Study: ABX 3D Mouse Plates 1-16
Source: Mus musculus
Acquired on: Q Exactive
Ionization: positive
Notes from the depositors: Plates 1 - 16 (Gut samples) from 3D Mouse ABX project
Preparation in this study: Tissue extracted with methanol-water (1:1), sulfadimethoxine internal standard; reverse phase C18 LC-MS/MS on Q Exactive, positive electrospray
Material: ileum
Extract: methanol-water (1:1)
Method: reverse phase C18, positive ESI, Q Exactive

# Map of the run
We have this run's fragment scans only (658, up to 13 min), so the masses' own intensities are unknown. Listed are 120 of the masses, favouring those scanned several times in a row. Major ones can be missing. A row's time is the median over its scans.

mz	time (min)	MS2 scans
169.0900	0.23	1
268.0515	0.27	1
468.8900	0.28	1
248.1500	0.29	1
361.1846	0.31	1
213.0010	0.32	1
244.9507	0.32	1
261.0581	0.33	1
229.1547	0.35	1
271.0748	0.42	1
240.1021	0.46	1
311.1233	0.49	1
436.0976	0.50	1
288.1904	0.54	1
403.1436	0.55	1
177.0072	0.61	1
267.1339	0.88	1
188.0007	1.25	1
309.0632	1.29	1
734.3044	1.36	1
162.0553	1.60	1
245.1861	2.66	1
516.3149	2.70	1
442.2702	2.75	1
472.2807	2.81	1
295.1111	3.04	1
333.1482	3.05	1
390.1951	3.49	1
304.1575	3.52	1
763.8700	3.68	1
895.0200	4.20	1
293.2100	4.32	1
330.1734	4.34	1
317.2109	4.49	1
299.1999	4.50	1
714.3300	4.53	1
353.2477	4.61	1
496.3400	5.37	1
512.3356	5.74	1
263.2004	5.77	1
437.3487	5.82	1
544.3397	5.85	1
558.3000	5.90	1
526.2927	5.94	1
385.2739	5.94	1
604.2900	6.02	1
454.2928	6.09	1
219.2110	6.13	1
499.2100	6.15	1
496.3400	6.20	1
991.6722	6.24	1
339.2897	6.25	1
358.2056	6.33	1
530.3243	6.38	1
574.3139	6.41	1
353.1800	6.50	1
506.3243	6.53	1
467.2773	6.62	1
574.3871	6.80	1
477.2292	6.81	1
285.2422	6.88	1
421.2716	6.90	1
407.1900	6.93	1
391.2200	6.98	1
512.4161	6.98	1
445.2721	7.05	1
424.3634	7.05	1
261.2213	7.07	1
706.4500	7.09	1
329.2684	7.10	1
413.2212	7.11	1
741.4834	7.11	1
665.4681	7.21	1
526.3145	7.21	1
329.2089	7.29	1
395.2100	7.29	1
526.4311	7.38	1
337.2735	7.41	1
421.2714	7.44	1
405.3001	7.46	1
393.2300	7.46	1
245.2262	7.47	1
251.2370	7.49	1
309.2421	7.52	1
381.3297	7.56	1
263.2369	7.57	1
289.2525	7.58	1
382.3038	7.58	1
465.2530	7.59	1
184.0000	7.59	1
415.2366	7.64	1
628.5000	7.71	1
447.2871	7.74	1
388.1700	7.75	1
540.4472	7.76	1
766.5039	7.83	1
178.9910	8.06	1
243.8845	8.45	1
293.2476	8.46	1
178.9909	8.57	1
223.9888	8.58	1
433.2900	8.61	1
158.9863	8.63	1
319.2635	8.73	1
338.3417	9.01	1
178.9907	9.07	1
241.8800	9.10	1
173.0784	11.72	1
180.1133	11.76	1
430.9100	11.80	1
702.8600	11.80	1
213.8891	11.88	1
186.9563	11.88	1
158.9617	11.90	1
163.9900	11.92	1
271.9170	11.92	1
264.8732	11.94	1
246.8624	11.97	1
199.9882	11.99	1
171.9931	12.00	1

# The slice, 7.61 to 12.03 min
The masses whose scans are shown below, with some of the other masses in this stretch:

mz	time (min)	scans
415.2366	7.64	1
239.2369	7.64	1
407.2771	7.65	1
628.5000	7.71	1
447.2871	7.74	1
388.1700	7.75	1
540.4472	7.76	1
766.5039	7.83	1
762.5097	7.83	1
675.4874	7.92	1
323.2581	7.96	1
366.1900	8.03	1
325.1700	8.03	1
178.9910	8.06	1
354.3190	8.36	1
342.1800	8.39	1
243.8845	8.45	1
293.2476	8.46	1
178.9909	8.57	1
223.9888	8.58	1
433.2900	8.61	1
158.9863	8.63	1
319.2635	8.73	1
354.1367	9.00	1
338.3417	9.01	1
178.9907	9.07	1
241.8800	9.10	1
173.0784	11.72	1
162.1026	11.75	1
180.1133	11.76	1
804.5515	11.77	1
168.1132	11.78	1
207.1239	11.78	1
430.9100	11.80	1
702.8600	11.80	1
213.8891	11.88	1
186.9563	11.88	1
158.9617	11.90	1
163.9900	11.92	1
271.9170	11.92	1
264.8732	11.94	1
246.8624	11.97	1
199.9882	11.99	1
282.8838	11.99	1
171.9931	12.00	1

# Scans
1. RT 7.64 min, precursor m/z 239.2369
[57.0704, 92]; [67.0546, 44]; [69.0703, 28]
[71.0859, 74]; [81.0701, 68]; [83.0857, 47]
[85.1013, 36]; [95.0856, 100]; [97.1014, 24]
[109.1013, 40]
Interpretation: Ion formula C16H31O+; adduct and structure open. (p = 1.00).
Fragment ions: 57.0704 C4H9+; 67.0546 C5H7+; 69.0703 C5H9+; 71.0859 C5H11+; 81.0701 C6H9+; 83.0857 C6H11+; 85.1013 C6H13+; 95.0856 C7H11+; 97.1014 C7H13+; 109.1013 C8H13+

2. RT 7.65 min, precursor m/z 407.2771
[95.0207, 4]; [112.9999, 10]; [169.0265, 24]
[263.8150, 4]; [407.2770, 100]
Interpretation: Best ion formula, uncertain: C22H40NaO5+. This ion alone may not settle the call. (p = 0.73)

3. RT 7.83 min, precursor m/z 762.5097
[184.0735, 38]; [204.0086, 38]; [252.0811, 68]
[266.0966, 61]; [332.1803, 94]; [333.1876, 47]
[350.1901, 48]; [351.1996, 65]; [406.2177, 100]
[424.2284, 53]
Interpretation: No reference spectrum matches. Formula: undetermined.

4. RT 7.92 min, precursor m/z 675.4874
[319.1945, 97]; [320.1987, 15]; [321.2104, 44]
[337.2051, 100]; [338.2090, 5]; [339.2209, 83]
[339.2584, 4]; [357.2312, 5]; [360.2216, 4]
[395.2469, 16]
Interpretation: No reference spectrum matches. Tentative formulas, best first: C37H73O6P2+ 0.39.

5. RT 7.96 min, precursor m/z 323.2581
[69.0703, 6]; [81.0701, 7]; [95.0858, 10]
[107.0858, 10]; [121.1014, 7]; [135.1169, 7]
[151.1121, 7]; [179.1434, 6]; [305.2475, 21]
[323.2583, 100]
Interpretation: Ion C20H35O3+, likely [M+H]+ of C20H34O3; structure open. (p = 0.93).
Structure candidates for C20H34O3 [M+H]+, most likely first: CCCc1oc(CCCCCCCCCCC(=O)O)c(C)c1C: 47%; CC1=C(CCC(C)CCCC(C)CC(=O)O)C(C)(C)CCC1=O: 4%; something else: 49%
Fragment ions: 69.0703 C5H9+; 81.0701 C6H9+; 95.0858 C7H11+; 107.0858 C8H11+; 121.1014 C9H13+; 135.1169 C10H15+; 151.1121 C10H15O+; 179.1434 C12H19O+; 305.2475 C20H33O2+ (loss of H2O); 323.2583 precursor

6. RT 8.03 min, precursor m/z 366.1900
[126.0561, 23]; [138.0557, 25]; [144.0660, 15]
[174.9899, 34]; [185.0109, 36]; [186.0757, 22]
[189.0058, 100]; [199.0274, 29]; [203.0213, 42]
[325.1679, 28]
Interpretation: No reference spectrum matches. Formula: undetermined. By mass alone: 144.0660 C6H10NO3+, 138.0557 C7H8NO2+.

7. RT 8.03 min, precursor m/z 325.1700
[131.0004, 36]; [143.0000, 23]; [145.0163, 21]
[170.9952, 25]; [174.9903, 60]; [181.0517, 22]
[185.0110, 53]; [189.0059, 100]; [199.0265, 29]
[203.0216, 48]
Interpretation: Likely calcium adduct ion: CaC11H31N3O3S+. (p = 0.53)

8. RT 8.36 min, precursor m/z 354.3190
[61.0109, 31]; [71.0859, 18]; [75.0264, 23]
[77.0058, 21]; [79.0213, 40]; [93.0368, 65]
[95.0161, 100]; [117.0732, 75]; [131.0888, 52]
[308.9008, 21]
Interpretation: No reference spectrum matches. Formula: undetermined. By mass alone: 71.0859 C5H11+.

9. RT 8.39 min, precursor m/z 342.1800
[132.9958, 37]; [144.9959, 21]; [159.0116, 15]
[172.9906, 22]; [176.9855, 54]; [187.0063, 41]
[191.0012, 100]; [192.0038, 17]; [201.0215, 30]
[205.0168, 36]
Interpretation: Likely calcium adduct ion: CaC13H31N2O4Na+. (p = 0.51)

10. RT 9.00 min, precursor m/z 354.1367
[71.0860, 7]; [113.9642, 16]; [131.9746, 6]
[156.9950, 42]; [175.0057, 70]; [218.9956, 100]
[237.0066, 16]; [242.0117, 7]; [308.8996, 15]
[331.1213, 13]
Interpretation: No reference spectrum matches. Formula: undetermined. By mass alone: 71.0860 C5H11+.

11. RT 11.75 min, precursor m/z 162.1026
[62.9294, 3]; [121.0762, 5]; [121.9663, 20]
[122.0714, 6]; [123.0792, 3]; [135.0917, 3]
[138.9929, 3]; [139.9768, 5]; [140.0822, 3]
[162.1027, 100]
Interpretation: Ion formula C9H12N3+; adduct and structure open. A better scan would help confirm this.

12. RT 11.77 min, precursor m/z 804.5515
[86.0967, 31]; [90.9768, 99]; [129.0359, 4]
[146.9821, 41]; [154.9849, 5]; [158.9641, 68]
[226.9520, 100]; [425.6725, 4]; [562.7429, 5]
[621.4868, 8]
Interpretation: Ion formula C44H80NNaO8P+; adduct and structure open. A better scan would help confirm this. Some main peaks are unassigned, so the spectrum may be mixed.

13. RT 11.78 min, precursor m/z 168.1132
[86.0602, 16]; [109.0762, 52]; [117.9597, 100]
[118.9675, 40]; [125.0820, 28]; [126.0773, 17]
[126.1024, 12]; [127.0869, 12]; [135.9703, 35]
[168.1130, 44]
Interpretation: Ion C8H14N3O+, likely [M+H]+ of C8H13N3O; structure open.

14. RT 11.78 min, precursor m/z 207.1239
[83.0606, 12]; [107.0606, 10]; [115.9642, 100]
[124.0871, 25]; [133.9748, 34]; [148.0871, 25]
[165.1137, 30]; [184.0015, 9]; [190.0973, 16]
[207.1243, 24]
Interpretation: Best ion formula, uncertain: C10H15N4O+. Some main peaks are unassigned, so the spectrum may be mixed.

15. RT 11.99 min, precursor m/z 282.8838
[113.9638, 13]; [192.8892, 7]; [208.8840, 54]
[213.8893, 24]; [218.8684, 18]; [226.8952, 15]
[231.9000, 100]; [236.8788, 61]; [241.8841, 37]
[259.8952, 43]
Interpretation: Reads as inorganic or metal-containing ion. (p = 0.80)

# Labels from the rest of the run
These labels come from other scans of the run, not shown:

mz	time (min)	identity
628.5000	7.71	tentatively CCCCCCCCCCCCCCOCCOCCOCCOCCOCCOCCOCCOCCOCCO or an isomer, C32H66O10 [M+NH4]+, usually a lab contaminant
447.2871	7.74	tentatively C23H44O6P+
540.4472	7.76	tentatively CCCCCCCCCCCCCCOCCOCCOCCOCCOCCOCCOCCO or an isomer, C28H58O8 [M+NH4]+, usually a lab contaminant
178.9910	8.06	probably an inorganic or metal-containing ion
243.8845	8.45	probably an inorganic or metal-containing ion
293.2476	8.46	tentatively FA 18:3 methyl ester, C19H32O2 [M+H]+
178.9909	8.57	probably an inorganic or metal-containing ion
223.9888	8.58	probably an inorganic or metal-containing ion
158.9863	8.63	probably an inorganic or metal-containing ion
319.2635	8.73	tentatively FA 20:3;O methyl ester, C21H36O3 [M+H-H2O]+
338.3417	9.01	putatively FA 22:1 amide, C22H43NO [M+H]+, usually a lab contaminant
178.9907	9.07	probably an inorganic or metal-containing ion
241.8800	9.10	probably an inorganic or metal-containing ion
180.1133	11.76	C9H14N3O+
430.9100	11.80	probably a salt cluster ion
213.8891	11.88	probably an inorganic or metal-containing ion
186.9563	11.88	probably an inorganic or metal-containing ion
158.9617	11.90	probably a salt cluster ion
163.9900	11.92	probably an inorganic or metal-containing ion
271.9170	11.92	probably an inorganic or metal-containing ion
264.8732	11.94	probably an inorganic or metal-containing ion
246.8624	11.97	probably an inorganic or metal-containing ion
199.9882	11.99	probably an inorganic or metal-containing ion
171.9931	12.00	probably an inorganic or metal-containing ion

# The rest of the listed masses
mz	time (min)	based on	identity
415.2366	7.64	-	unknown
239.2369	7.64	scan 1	C16H31O+
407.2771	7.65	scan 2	tentatively C22H40NaO5+
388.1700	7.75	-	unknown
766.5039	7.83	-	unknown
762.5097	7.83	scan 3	unknown
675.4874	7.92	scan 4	unknown
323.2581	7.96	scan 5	probably C20H34O3 [M+H]+
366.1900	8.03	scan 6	unknown
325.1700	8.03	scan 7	probably a calcium adduct ion
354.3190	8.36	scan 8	unknown
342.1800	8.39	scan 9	probably a calcium adduct ion
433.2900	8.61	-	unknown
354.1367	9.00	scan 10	unknown
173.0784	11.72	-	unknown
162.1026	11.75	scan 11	probably C9H12N3+
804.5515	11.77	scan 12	probably C44H80NNaO8P+ (the spectrum may be mixed)
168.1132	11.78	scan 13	probably C8H13N3O [M+H]+
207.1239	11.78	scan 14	tentatively C10H15N4O+ (the spectrum may be mixed)
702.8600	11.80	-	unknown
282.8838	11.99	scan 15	probably an inorganic or metal-containing ion